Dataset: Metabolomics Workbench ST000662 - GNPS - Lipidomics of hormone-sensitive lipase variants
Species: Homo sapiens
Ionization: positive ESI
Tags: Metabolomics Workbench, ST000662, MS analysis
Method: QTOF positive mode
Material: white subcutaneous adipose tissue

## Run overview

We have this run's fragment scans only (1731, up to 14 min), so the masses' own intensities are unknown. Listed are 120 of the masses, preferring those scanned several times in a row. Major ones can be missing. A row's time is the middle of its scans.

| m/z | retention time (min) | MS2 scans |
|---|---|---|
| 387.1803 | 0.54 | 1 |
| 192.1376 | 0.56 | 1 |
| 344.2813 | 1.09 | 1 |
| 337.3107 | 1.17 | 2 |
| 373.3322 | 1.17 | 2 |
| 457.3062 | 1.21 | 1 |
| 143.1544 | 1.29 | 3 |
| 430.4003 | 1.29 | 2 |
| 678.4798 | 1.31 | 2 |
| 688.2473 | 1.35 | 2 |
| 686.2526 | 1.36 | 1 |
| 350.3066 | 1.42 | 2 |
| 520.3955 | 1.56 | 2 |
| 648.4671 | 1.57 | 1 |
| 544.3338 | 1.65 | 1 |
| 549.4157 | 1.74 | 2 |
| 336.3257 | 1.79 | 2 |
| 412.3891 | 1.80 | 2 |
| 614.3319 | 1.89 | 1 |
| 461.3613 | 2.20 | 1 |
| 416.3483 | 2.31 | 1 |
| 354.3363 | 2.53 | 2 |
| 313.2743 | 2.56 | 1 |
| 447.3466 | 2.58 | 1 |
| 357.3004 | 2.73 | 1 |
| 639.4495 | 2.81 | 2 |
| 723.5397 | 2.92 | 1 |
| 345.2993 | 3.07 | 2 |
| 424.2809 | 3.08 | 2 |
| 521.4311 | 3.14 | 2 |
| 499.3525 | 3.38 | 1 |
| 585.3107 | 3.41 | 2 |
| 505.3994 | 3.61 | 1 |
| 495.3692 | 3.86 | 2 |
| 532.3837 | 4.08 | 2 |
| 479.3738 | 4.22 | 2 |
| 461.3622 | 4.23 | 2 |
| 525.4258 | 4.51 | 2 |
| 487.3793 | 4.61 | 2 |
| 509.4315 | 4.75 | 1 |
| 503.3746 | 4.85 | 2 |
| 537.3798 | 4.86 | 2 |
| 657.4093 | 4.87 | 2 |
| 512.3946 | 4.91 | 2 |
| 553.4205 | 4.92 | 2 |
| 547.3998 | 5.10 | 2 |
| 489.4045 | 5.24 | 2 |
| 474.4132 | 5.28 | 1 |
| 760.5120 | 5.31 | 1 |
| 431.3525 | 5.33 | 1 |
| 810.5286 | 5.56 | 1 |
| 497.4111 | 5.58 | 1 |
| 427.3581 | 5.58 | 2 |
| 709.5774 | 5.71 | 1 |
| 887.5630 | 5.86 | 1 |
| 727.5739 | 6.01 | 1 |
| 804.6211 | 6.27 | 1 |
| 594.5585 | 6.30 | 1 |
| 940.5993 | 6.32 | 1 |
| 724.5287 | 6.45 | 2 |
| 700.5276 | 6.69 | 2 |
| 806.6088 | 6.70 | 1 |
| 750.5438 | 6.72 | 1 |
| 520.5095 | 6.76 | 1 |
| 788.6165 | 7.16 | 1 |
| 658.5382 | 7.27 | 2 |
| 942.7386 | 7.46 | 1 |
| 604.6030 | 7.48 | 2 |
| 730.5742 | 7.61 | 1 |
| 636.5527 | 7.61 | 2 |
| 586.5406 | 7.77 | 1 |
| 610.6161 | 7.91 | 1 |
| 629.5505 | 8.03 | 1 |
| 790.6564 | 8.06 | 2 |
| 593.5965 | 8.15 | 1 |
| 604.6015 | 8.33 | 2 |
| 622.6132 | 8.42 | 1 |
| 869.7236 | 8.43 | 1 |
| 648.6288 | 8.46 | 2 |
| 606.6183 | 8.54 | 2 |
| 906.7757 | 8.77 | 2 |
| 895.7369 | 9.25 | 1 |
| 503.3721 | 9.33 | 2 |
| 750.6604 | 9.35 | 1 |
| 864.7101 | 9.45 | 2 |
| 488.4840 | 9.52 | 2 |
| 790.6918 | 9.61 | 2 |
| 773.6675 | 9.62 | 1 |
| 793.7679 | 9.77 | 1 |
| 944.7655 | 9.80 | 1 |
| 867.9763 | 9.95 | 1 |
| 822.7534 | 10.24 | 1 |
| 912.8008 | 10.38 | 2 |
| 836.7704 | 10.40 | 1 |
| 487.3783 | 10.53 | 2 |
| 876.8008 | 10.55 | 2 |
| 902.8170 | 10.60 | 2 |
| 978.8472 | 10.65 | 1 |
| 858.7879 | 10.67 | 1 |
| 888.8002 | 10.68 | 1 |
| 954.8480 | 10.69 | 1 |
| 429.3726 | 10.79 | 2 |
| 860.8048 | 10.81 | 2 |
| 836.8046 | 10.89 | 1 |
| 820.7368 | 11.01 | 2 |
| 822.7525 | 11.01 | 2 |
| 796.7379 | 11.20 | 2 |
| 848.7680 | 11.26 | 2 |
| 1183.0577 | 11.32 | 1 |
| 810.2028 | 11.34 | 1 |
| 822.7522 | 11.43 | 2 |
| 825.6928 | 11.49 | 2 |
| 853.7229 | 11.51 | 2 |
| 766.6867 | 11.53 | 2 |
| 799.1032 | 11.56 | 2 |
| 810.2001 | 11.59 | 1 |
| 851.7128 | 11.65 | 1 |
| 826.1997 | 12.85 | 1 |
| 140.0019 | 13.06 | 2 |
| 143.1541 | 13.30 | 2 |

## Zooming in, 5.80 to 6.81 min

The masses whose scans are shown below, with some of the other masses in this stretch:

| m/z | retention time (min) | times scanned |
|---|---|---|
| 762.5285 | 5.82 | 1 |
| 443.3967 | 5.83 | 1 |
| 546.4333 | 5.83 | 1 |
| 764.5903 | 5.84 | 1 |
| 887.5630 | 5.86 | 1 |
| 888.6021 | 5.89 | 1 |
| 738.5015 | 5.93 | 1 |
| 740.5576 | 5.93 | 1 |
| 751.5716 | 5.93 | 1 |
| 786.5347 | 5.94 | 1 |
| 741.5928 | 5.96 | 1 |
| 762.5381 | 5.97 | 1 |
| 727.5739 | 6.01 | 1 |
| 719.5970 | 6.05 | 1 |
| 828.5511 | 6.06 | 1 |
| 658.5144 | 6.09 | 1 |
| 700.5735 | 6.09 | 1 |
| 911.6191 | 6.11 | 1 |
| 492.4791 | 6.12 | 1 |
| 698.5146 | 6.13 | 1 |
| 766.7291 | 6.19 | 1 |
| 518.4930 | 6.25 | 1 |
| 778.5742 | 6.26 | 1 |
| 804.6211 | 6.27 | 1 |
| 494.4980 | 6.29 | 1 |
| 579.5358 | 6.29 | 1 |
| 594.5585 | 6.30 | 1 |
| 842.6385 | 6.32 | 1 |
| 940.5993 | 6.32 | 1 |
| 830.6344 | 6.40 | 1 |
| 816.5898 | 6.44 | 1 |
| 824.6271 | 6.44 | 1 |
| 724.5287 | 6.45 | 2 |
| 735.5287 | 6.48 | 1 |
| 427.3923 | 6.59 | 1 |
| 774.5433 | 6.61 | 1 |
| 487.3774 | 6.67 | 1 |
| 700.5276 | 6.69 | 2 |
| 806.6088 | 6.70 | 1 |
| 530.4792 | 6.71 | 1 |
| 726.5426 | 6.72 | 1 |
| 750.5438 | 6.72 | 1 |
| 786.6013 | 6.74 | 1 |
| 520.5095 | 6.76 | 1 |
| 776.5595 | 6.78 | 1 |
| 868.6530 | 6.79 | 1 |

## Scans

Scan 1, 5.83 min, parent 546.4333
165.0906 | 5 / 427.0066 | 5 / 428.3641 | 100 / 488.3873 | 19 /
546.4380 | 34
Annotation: Ranked ion formulas (unconfirmed): C37H56NO2+, score 0.09. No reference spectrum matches.

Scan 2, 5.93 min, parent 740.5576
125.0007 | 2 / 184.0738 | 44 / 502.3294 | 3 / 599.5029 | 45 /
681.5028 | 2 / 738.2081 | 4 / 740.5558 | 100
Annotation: Level 3: PC O-34:4 | C42H78NO7P | [M+H]+. Only the total of carbons and double bonds is known.
Annotated peaks: 740.5558 precursor; 599.5029 C39H67O4+; 502.3294 C26H49NO6P+; 184.0738 C5H15NO4P+; 125.0007 C2H6O4P+

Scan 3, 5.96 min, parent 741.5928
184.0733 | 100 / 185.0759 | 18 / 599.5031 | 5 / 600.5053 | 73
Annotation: Best ion formula, uncertain: C42H82N2O6P+. Estimated probability 0.78.
Annotated peaks: 184.0733 C5H15NO4P+

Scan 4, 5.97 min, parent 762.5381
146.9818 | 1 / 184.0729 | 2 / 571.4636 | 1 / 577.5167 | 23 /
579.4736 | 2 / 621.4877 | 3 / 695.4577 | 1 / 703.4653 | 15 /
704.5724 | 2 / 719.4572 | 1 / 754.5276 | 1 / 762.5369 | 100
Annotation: Appears at about the same time as scan 2, and the two masses fit one molecule, C42H78NO7P, as [M+H]+ there and [M+Na]+ here. The ion is then C42H78NNaO7P+.
Annotated peaks: 762.5369 precursor; 703.4653 C39H69NaO7P+ (C3H9N lost); 146.9818 C2H5NaO4P+

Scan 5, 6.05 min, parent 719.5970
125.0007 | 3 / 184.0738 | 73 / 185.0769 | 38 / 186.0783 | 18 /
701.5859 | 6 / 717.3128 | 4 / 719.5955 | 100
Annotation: Likely the lipid SM 35:1;O2 (C40H81N2O6P, [M+H]+). The selected precursor is its M+2 isotope peak. Estimated probability 0.78.

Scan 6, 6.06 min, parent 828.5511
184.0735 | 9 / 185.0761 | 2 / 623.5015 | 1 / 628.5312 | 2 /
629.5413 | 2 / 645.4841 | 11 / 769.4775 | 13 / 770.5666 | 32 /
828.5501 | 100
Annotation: Ion formula C46H80NNaO8P+; adduct and structure open. Estimated probability 0.92.
Annotated peaks: 828.5501 precursor; 769.4775 C43H71NaO8P+ (C3H9N lost)

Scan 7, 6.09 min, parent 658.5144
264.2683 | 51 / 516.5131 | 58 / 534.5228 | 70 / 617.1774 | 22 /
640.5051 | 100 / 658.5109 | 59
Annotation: Precursor loses H2O to 640.5051. Ranked ion formulas (unconfirmed): C39H68N3O5+, score 0.79. The first would be C39H67N3O5 as [M+H]+. If C39H68N3O5+: assigned product ions: 640.5051 C39H66N3O4+, 264.2683 C18H34N+. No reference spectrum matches.

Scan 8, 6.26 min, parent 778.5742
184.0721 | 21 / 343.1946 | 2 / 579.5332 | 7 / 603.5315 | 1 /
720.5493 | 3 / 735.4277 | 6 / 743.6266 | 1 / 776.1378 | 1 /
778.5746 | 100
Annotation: Best ion formula, uncertain: C45H81NO7P+. The call may need more than this one scan. Estimated probability 0.66.
Annotated peaks: 778.5746 precursor; 720.5493 C43H77O6P+•; 579.5332 C37H71O4+; 343.1946 C24H25NO+•

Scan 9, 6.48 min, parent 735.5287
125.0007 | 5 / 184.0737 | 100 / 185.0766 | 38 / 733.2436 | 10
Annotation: Ranked ion formulas (unconfirmed): C38H76N2O9P+, score 0.12. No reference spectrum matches.

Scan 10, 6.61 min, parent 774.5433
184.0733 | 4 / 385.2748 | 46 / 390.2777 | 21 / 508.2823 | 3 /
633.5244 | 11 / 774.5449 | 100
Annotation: Ion formula C45H77NO7P+; adduct and structure open. Estimated probability 1.00. Likely class: Glycerophospholipids.
Annotated peaks: 774.5449 precursor; 633.5244 C43H69O3+; 508.2823 C27H43NO6P+; 385.2748 C25H37O3+; 184.0733 C5H15NO4P+

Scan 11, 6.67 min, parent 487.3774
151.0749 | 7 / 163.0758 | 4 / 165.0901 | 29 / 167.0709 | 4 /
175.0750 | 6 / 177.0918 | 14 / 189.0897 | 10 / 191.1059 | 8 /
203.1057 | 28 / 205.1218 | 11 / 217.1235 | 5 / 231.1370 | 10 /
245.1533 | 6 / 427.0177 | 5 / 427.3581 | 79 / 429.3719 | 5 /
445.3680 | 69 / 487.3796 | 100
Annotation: Ion formula C31H51O4+; adduct and structure open. Estimated probability 1.00. Likely class: Prenol lipids.
Annotated peaks: 487.3796 precursor; 445.3680 C29H49O3+ (C2H2O lost); 429.3719 C29H49O2+ (C2H2O2 lost); 427.3581 C29H47O2+ (C2H4O2 lost); 245.1533 C16H21O2+; 231.1370 C15H19O2+; 217.1235 C14H17O2+; 205.1218 C13H17O2+; 203.1057 C13H15O2+; 191.1059 C12H15O2+; 177.0918 C11H13O2+; 175.0750 C11H11O2+; 167.0709 C9H11O3+; 163.0758 C10H11O2+; 151.0749 C9H11O2+

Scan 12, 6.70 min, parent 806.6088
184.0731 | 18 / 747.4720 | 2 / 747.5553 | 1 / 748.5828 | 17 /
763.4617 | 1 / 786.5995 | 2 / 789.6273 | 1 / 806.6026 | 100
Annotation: Level 4: C47H85NO7P+.
Annotated peaks: 806.6026 precursor; 184.0731 C5H15NO4P+

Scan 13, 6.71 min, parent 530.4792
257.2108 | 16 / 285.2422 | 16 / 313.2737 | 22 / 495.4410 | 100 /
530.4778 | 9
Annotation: [M+NH4]+ of DG 28:0, C31H60O5 (rule-based lipid annotation).
Annotated peaks: 530.4778 precursor; 495.4410 C31H59O4+ (H2O + NH3 lost); 313.2737 C19H37O3+; 285.2422 C17H33O3+; 257.2108 C15H29O3+

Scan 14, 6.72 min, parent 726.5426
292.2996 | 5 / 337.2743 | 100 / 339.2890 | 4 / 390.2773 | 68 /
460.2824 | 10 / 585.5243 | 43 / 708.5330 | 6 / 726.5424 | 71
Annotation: Lipid PE O-36:4 (C41H76NO7P, [M+H]+); chains and positions are not fixed. Estimated probability 0.99.
Annotated peaks: 726.5424 precursor; 708.5330 C41H75NO6P+ (H2O lost); 585.5243 C39H69O3+; 460.2824 C23H43NO6P+; 339.2890 C21H39O3+; 337.2743 C21H37O3+; 292.2996 C20H38N+

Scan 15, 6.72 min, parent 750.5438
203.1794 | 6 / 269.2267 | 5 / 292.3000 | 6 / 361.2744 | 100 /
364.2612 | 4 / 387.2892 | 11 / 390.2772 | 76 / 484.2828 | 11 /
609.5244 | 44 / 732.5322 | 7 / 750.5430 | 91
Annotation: C43H77NO7P+; most likely C43H76NO7P as [M+H]+. No structure assigned. Estimated probability 0.99. Likely class: Glycerophospholipids.
Annotated peaks: 750.5430 precursor; 732.5322 C43H75NO6P+ (H2O lost); 609.5244 C41H69O3+; 484.2828 C25H43NO6P+; 390.2772 C20H41NO4P+; 387.2892 C25H39O3+; 364.2612 C18H39NO4P+; 361.2744 C23H37O3+; 292.3000 C20H38N+; 269.2267 C20H29+; 203.1794 C15H23+

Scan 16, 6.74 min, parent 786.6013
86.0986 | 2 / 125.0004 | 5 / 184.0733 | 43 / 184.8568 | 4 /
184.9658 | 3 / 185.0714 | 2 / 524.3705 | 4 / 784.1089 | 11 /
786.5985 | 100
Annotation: phosphatidylcholine; PC 36:2; C44H84NO8P; [M+H]+. Sum composition; the individual chains are not resolved.
Annotated peaks: 786.5985 precursor; 524.3705 C26H55NO7P+; 184.0733 C5H15NO4P+; 125.0004 C2H6O4P+

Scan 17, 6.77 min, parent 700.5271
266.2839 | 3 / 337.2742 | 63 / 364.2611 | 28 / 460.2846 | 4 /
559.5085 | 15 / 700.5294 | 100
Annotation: Tentatively the lipid PE O-34:3 (C39H74NO7P, [M+H]+). Estimated probability 0.58.
Annotated peaks: 700.5294 precursor; 559.5085 C37H67O3+; 460.2846 C23H43NO6P+; 364.2611 C18H39NO4P+; 337.2742 C21H37O3+; 266.2839 C18H36N+

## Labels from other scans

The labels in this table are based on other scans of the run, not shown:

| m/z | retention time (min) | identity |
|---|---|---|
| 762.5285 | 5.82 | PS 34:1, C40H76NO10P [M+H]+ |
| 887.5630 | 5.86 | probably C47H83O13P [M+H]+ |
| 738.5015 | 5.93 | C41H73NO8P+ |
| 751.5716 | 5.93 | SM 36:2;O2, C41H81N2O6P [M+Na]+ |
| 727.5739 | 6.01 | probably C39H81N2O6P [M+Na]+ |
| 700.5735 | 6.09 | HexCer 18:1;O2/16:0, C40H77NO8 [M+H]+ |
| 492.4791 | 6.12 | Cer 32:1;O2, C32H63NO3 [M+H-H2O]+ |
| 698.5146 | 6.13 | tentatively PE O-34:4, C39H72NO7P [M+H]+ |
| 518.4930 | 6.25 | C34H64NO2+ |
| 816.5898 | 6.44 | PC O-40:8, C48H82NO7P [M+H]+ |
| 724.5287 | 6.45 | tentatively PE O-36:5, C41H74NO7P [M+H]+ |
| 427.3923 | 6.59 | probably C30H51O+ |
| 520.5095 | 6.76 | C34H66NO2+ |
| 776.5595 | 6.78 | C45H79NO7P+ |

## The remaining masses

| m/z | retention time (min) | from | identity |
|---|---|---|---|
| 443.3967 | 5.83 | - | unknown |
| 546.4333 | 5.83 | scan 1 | unknown |
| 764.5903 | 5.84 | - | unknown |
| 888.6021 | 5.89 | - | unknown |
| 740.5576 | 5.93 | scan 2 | PC O-34:4, C42H78NO7P [M+H]+ |
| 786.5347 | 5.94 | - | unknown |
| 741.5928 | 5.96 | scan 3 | tentatively C42H82N2O6P+ |
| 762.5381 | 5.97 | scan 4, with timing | probably [M+Na]+ of the molecule that gives 740.5576 (PC O-34:4) |
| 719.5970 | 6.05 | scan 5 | perhaps an isotope peak of C40H82N2O6P+ |
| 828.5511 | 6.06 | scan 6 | C46H80NNaO8P+ |
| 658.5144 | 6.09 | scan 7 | unknown |
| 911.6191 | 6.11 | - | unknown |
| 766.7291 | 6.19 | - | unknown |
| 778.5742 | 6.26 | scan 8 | tentatively C45H81NO7P+ |
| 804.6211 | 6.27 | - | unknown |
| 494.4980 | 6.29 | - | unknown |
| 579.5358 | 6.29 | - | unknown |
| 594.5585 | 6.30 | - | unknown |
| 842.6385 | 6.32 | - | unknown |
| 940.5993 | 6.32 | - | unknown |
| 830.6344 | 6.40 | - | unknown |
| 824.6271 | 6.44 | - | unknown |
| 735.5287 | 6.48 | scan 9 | unknown |
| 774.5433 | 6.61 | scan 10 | C45H77NO7P+ |
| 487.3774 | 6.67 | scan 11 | C31H51O4+ |
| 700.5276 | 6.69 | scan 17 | tentatively PE O-34:3, C39H74NO7P [M+H]+ |
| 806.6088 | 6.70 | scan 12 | C47H85NO7P+ |
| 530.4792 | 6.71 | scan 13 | DG 28:0, C31H60O5 [M+NH4]+ |
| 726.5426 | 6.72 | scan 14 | PE O-36:4, C41H76NO7P [M+H]+ |
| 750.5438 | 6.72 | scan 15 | probably C43H76NO7P [M+H]+ |
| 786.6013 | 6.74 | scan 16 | PC 36:2, C44H84NO8P [M+H]+ |
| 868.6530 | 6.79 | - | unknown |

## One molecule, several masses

- At 5.93 min, 2 masses probably come from one molecule, PC O-34:4 (C42H78NO7P): 740.5576 [M+H]+ and 762.5381 [M+Na]+.